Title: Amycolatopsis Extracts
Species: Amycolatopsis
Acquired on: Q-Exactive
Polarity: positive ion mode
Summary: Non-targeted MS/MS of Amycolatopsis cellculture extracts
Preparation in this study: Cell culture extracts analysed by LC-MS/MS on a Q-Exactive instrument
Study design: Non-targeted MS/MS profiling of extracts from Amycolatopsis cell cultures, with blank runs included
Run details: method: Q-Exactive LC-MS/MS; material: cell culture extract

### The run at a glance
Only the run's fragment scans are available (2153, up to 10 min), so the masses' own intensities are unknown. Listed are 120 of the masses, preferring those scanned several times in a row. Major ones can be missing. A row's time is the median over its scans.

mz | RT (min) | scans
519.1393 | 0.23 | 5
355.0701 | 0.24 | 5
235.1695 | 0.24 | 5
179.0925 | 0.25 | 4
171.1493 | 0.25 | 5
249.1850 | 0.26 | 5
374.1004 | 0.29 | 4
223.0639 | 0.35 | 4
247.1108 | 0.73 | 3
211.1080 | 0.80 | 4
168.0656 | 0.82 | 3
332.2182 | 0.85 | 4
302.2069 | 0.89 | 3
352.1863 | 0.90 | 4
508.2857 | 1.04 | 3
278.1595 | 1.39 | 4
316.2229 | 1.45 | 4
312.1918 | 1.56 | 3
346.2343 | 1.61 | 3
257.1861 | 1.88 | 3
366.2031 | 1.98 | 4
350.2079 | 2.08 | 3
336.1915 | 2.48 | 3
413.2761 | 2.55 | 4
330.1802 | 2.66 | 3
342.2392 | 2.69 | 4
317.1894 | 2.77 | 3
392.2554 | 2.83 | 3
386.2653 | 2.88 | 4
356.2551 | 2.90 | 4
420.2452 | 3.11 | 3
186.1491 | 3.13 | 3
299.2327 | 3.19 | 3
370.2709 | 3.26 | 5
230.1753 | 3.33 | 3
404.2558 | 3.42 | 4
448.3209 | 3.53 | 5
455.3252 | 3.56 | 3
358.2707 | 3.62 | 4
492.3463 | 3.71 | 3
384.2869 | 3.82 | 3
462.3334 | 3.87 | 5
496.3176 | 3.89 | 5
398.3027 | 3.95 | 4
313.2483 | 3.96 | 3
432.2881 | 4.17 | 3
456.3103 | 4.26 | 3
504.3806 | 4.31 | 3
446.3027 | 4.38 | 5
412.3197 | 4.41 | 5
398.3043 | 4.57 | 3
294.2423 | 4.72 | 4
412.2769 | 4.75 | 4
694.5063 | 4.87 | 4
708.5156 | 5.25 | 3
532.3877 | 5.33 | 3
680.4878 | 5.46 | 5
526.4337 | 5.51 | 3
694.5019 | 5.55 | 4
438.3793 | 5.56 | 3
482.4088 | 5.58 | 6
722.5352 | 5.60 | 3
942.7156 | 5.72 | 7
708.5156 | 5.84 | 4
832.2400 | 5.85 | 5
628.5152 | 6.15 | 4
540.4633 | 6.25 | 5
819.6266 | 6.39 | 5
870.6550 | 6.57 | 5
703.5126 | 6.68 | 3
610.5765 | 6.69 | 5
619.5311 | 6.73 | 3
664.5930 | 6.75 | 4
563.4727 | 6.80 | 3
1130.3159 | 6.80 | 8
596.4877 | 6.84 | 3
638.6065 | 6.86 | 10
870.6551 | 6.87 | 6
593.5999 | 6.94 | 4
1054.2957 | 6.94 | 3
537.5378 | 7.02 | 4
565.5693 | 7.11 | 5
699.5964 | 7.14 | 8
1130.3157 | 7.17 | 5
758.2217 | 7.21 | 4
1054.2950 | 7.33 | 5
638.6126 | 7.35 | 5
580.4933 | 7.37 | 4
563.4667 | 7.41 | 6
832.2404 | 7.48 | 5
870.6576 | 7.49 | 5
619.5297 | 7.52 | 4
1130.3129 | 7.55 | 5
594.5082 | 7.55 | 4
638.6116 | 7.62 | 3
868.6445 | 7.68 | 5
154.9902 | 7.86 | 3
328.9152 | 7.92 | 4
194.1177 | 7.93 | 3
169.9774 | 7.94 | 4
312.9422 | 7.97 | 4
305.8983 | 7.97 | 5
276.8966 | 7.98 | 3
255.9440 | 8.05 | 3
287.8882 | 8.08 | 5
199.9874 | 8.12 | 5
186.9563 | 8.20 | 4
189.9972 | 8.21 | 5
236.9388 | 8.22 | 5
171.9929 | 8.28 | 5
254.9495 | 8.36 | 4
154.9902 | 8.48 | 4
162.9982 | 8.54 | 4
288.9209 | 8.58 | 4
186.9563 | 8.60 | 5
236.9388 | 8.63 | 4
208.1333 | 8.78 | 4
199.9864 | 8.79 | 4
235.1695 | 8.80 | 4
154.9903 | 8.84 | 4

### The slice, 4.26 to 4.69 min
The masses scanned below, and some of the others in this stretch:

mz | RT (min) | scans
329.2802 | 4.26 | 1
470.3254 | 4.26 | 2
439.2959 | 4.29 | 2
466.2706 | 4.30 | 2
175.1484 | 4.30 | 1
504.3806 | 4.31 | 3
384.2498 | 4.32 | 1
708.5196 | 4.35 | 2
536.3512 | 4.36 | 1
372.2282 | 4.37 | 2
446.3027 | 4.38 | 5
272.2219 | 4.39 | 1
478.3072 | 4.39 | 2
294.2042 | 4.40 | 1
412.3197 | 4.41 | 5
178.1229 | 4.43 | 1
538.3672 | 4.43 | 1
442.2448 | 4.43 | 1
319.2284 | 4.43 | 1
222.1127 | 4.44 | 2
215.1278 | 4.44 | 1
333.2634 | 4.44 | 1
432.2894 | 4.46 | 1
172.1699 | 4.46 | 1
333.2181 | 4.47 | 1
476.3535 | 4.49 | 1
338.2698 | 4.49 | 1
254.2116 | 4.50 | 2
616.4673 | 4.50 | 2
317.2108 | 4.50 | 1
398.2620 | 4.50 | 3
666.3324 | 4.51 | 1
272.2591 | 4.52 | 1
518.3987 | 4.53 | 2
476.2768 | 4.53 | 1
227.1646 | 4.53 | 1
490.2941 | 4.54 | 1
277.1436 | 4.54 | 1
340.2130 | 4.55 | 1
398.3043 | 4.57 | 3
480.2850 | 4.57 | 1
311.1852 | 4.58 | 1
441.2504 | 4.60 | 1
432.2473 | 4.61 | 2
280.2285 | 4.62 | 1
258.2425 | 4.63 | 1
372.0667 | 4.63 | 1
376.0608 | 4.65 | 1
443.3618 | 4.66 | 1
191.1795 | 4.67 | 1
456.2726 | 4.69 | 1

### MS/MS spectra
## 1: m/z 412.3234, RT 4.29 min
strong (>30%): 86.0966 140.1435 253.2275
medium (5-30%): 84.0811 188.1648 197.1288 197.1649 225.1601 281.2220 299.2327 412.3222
Fragments with one fitting formula: 140.1435 C9H18N+, 86.0966 C5H12N+, 84.0811 C5H10N+. No formula scored well. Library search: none.

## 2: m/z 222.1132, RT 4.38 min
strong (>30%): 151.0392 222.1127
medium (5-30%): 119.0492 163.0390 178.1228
Ion C12H16NO3+, likely [M+H]+ of C12H15NO3; structure open. (p = 0.71).
Candidates for C12H15NO3 [M+H]+, with the chance of each:
  Butylone, CCC(NC)C(=O)c1ccc2c(c1)OCO2 (20%)
  none of these (80%)
Peaks:
  119.0492 C8H7O+
  151.0392 C8H7O3+ (loss of C4H9N)
  163.0390 C9H7O3+ (loss of C3H9N)
  178.1228 C11H16NO+ (loss of CO2)
  222.1127 precursor

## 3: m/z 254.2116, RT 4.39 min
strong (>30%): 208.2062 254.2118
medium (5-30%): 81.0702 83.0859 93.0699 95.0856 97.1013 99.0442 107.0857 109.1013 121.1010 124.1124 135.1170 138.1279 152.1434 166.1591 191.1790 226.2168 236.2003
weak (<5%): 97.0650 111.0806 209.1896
The ion is C15H28NO2+. (p = 0.99).
Peaks:
  81.0702 C6H9+
  83.0859 C6H11+
  93.0699 C7H9+
  95.0856 C7H11+
  97.0650 C6H9O+
  97.1013 C7H13+
  99.0442 C5H7O2+
  107.0857 C8H11+
  109.1013 C8H13+
  111.0806 C7H11O+
  121.1010 C9H13+
  124.1124 C8H14N+
  135.1170 C10H15+
  138.1279 C9H16N+
  152.1434 C10H18N+
  166.1591 C11H20N+ (loss of C4H8O2)
  191.1790 C14H23+ (loss of CH5NO2)
  208.2062 C14H26N+ (loss of CH2O2)
  209.1896 C14H25O+ (loss of CH3NO)
  226.2168 C14H28NO+ (loss of CO)
  236.2003 C15H26NO+ (loss of H2O)
  254.2118 precursor

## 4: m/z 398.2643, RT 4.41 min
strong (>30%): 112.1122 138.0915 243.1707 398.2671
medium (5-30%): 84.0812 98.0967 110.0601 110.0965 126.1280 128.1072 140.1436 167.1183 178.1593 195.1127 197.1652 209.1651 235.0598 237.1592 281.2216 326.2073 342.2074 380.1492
Fragments with one fitting formula: 167.1183 C9H15N2O+, 140.1436 C9H18N+, 138.0915 C8H12NO+, 128.1072 C7H14NO+, 126.1280 C8H16N+, 112.1122 C7H14N+, 110.0965 C7H12N+, 98.0967 C6H12N+, 84.0812 C5H10N+. Candidate ion formulas, none certain: C20H36N3O5+, score 0.24. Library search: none.

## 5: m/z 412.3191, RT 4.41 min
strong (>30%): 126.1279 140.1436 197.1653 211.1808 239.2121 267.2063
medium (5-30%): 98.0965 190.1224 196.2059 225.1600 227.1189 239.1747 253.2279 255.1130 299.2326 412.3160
Best ion formula, uncertain: C22H42N3O4+. This scan alone may not settle the call. (p = 0.54).
Peaks:
  98.0965 C6H12N+
  126.1279 C8H16N+
  140.1436 C9H18N+
  190.1224 C12H16NO+
  196.2059 C13H26N+
  197.1653 C11H21N2O+
  211.1808 C12H23N2O+
  225.1600 C12H21N2O2+
  239.1747 C13H23N2O2+
  239.2121 C14H27N2O+
  253.2279 C15H29N2O+
  267.2063 C15H27N2O2+
  299.2326 C16H31N2O3+
  412.3160 precursor

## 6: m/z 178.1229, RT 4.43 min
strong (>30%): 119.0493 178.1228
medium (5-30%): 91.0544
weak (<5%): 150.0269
The ion is C11H16NO+. (p = 1.00).
Candidates for C11H16NO [M]+, with the chance of each:
  trimethyl(phenacyl)azanium, C[N+](C)(C)CC(=O)c1ccccc1 (31%)
  none of these (69%)
Peaks:
  91.0544 C7H7+ (loss of C4H9NO)
  119.0493 C8H7O+ (loss of C3H9N)
  178.1228 precursor

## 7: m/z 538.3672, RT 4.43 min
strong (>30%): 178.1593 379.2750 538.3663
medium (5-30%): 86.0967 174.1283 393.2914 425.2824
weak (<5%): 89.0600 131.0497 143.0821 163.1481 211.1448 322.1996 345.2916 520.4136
Fragments with one fitting formula: 174.1283 C12H16N+, 163.1481 C12H19+, 89.0600 C4H9O2+, 86.0967 C5H12N+. No formula scored well. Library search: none.

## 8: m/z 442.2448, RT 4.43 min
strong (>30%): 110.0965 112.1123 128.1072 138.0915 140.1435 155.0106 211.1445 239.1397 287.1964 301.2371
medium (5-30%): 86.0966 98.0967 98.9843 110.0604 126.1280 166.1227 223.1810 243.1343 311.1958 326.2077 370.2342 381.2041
Fragments with one fitting formula: 140.1435 C9H18N+, 138.0915 C8H12NO+, 128.1072 C7H14NO+, 126.1280 C8H16N+, 112.1123 C7H14N+, 110.0965 C7H12N+, 110.0604 C6H8NO+, 98.0967 C6H12N+, 86.0966 C5H12N+. No formula scored well. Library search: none.

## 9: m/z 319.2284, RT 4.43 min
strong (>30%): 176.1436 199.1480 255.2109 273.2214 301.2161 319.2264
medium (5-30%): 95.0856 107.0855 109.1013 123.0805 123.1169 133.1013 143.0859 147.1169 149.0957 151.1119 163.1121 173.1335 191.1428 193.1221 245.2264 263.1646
Ion C20H31O3+, likely [M+H]+ of C20H30O3; structure open. (p = 0.79). Class: Prenol lipids.
Candidates, with the chance of each:
  Isosteviol, CC12CCC3C(CCC4C(C)(C(=O)O)CCCC34C)(CC1=O)C2 as [M+H]+ (12%)
  Steviol, C=C1CC23CCC4C(C)(C(=O)O)CCCC4(C)C2CCC1(O)C3 as [M+H]+ (9%)
  C=C1CCC2C(C)(C(=O)O)CCCC2(C)C1CCC(=CCO)CO as [M+H-H2O]+ (7%)
  CC(C)C1=CC2(O)CCC3C(C)(C)CCCC34C(=O)OC24CC1 as [M+H]+ (5%)
  none of these (67%)
Peaks:
  95.0856 C7H11+
  107.0855 C8H11+
  109.1013 C8H13+
  123.0805 C8H11O+
  123.1169 C9H15+
  133.1013 C10H13+
  143.0859 C11H11+
  147.1169 C11H15+
  149.0957 C10H13O+
  151.1119 C10H15O+
  163.1121 C11H15O+
  173.1335 C13H17+
  191.1428 C13H19O+
  193.1221 C12H17O2+
  199.1480 C15H19+
  245.2264 C18H29+ (loss of C2H2O3)
  255.2109 C19H27+ (loss of CH2O2 + H2O)
  263.1646 C16H23O3+ (loss of C4H8)
  273.2214 C19H29O+ (loss of CH2O2)
  301.2161 C20H29O2+ (loss of H2O)
  319.2264 precursor

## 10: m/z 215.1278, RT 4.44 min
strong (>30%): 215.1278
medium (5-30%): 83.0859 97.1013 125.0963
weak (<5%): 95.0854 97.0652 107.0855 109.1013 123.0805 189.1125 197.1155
The ion is C11H19O4+. (p = 1.00).
Peaks:
  83.0859 C6H11+
  95.0854 C7H11+
  97.0652 C6H9O+
  97.1013 C7H13+
  107.0855 C8H11+
  109.1013 C8H13+
  123.0805 C8H11O+ (loss of C3H8O3)
  125.0963 C8H13O+ (loss of C3H6O3)
  189.1125 C9H17O4+ (loss of C2H2)
  215.1278 precursor

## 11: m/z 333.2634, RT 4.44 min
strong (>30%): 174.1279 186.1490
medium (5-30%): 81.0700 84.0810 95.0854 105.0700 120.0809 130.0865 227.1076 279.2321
The ion is C18H37O5+. This scan alone may not settle the call. Some main peaks are unassigned, so the spectrum may be mixed.

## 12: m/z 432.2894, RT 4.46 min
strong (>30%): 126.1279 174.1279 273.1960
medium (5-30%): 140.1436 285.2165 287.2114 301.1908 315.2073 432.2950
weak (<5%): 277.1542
Fragments with one fitting formula: 174.1279 C12H16N+, 140.1436 C9H18N+, 126.1279 C8H16N+. No formula scored well. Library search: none.

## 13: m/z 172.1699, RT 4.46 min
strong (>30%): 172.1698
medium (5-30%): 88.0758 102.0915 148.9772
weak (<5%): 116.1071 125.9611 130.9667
Ion C10H22NO+, likely [M+H]+ of C10H21NO; structure open. (p = 0.99).
Candidates for C10H21NO [M+H]+, with the chance of each:
  Decanamide, CCCCCCCCCC(N)=O (12%)
  N,N-Dimethyloctanamide, CCCCCCCC(=O)N(C)C (7%)
  none of these (81%)
Peaks:
  88.0758 C4H10NO+ (loss of C6H12)
  102.0915 C5H12NO+ (loss of C5H10)
  116.1071 C6H14NO+ (loss of C4H8)
  172.1698 precursor

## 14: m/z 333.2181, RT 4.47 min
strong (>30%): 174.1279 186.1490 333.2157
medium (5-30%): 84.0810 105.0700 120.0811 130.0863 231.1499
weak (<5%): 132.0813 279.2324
Fragments with one fitting formula: 174.1279 C12H16N+, 130.0863 C6H12NO2+, 120.0811 C8H10N+, 105.0700 C8H9+, 84.0810 C5H10N+. Candidate ion formulas, none certain: C19H29N2O3+, score 0.35. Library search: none.

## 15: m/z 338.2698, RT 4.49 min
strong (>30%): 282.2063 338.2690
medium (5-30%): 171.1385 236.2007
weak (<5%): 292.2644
Ion C20H36NO3+, likely [M+H]+ of C20H35NO3; structure open. (p = 0.72).
Peaks:
  171.1385 C10H19O2+
  236.2007 C15H26NO+
  282.2063 C16H28NO3+ (loss of C4H8)
  292.2644 C19H34NO+ (loss of CH2O2)
  338.2690 precursor

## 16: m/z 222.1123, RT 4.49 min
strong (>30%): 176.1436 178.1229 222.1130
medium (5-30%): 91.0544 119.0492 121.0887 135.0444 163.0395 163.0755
Best ion formula, uncertain: C12H16NO3+. (p = 0.50).
Peaks:
  91.0544 C7H7+
  119.0492 C8H7O+
  121.0887 C8H11N+•
  135.0444 C8H7O2+ (loss of C4H9NO)
  163.0395 C9H7O3+ (loss of C3H9N)
  163.0755 C10H11O2+ (loss of C2H5NO)
  178.1229 C11H16NO+ (loss of CO2)
  222.1130 precursor

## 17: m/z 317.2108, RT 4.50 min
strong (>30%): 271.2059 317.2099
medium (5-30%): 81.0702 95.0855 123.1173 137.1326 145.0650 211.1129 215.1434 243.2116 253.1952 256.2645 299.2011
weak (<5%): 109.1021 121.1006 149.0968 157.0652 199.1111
The ion is C20H29O3+. (p = 0.99).
Candidates, with the chance of each:
  C=C1C(=O)C23CC1CCC2C1(C)CCCC(C)(C)C1COC3=O as [M+H]+ (19%)
  Marginatafuran, CC1(C)CCCC2(C(=O)O)C1CCC1(C)c3occc3CCC12 as [M+H]+ (9%)
  CC(C)C1(O)C=C2C(=O)CC3C(C)(C(=O)O)CCCC3(C)C2CC1 as [M+H-H2O]+ (8%)
  7-oxo-13-epi-pimara-8,15-dien-18-oic acid, C=CC1(C)CCC2=C(C1)C(=O)CC1C(C)(C(=O)O)CCCC21C as [M+H]+ (7%)
  C=C1C(=O)C23CCC1CC2C1(C)CCCC(C)(C(=O)O)C1CC3 as [M+H]+ (4%)
  none of these (53%)
Peaks:
  81.0702 C6H9+
  95.0855 C7H11+
  109.1021 C8H13+
  121.1006 C9H13+
  123.1173 C9H15+
  137.1326 C10H17+
  145.0650 C10H9O+
  149.0968 C10H13O+
  157.0652 C11H9O+
  199.1111 C14H15O+
  215.1434 C15H19O+
  243.2116 C18H27+ (loss of C2H2O3)
  253.1952 C19H25+ (loss of CH2O2 + H2O)
  271.2059 C19H27O+ (loss of CH2O2)
  299.2011 C20H27O2+ (loss of H2O)
  317.2099 precursor

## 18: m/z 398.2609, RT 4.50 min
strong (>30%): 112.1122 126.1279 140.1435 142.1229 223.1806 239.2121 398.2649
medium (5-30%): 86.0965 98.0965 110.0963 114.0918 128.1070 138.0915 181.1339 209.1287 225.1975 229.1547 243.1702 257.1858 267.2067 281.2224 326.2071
Fragments with one fitting formula: 142.1229 C8H16NO+, 140.1435 C9H18N+, 138.0915 C8H12NO+, 126.1279 C8H16N+, 114.0918 C6H12NO+, 112.1122 C7H14N+, 110.0963 C7H12N+, 98.0965 C6H12N+, 86.0965 C5H12N+. No formula scored well. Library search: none.

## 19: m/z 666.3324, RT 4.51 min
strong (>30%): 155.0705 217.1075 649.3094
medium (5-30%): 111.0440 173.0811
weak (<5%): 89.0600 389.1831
Ion C30H52NO15+, likely [M+NH4]+ of C30H48O15; structure open. (p = 0.93). Class: Carboxylic acids and derivatives.
Candidates for C30H48O15 [M+NH4]+, with the chance of each:
  O=C1CCCCC(=O)OCCOCCOC(=O)CCCCC(=O)OCCOCCOC(=O)CCCCC(=O)OCCOCCO1 (in silico) (21%)
  none of these (79%)
Peaks:
  89.0600 C4H9O2+
  111.0440 C6H7O2+
  155.0705 C8H11O3+
  173.0811 C8H13O4+
  217.1075 C10H17O5+
  649.3094 C30H49O15+ (loss of NH3)

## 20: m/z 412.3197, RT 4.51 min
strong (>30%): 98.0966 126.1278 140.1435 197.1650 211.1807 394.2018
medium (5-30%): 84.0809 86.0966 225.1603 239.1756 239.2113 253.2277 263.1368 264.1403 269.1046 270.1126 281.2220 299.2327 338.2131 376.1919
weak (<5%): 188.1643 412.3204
Fragments with one fitting formula: 140.1435 C9H18N+, 126.1278 C8H16N+, 98.0966 C6H12N+, 86.0966 C5H12N+, 84.0809 C5H10N+. No formula scored well. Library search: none.

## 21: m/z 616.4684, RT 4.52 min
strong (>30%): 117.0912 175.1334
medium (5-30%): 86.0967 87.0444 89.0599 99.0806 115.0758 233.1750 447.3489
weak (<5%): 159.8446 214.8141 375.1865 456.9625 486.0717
Fragments with one fitting formula: 117.0912 C6H13O2+, 115.0758 C6H11O2+, 99.0806 C6H11O+, 89.0599 C4H9O2+, 87.0444 C4H7O2+, 86.0967 C5H12N+. Candidate ion formulas, none certain: C34H67NO6P+, score 0.37. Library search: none.

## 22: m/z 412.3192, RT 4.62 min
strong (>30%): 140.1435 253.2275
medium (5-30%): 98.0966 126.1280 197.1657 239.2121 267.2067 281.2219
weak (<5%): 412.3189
Fragments with one fitting formula: 140.1435 C9H18N+, 126.1280 C8H16N+, 98.0966 C6H12N+. Candidate ion formulas, none certain: C22H42N3O4+, score 0.09. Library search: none.

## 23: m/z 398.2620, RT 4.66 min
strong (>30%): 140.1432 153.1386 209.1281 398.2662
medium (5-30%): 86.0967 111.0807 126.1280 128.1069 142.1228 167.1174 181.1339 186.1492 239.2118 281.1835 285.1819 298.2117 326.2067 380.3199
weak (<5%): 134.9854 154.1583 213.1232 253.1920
Fragments with one fitting formula: 154.1583 C10H20N+, 153.1386 C9H17N2+, 142.1228 C8H16NO+, 140.1432 C9H18N+, 126.1280 C8H16N+, 111.0807 C7H11O+, 86.0967 C5H12N+. No formula scored well. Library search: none.

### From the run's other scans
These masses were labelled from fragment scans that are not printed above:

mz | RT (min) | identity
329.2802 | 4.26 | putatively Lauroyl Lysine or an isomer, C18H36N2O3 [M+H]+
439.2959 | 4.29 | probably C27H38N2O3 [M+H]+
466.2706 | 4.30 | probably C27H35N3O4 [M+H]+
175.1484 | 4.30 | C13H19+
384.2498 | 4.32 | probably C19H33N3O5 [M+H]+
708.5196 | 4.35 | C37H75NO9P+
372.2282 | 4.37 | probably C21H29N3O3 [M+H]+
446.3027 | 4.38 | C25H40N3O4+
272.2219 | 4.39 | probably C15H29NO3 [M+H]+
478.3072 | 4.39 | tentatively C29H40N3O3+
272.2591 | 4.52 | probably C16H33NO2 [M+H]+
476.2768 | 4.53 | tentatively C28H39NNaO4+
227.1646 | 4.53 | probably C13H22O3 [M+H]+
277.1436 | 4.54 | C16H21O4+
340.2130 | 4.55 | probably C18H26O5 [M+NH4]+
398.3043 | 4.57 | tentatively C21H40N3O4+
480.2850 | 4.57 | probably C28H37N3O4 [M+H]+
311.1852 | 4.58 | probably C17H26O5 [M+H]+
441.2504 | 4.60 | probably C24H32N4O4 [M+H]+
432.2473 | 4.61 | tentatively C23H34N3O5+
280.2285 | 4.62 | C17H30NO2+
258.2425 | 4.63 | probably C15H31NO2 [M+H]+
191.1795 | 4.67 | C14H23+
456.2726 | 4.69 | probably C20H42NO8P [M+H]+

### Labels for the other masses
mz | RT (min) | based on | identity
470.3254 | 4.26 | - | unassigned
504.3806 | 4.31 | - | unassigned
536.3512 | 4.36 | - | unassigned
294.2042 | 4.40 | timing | probably [M+Na]+ of the molecule that gives 272.2219 (C15H29NO3)
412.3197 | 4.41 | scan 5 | tentatively C22H42N3O4+
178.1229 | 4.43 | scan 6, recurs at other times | C11H16NO+ (perhaps background, or a peak's tail)
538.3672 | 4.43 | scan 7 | unassigned
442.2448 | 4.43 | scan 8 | unassigned
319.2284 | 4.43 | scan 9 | probably C20H30O3 [M+H]+
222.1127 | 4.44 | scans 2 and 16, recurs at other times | probably C12H15NO3 [M+H]+ (perhaps background, or a peak's tail)
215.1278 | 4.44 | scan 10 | C11H19O4+
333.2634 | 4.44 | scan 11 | probably C18H37O5+ (the spectrum may be mixed)
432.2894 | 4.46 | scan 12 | unassigned
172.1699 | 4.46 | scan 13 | probably C10H21NO [M+H]+
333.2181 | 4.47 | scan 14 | unassigned
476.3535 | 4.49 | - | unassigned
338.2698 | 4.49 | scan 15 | probably C20H35NO3 [M+H]+
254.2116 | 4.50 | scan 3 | C15H28NO2+
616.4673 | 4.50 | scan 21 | unassigned
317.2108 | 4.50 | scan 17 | C20H29O3+
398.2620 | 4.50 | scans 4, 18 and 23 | unassigned
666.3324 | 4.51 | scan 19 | probably C30H48O15 [M+NH4]+
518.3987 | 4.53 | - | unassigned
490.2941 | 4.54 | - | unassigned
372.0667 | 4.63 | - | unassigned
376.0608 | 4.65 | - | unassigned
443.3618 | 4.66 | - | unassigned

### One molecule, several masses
- At 4.39 min, 2 masses probably come from one molecule, C15H29NO3: 272.2219 [M+H]+ and 294.2042 [M+Na]+.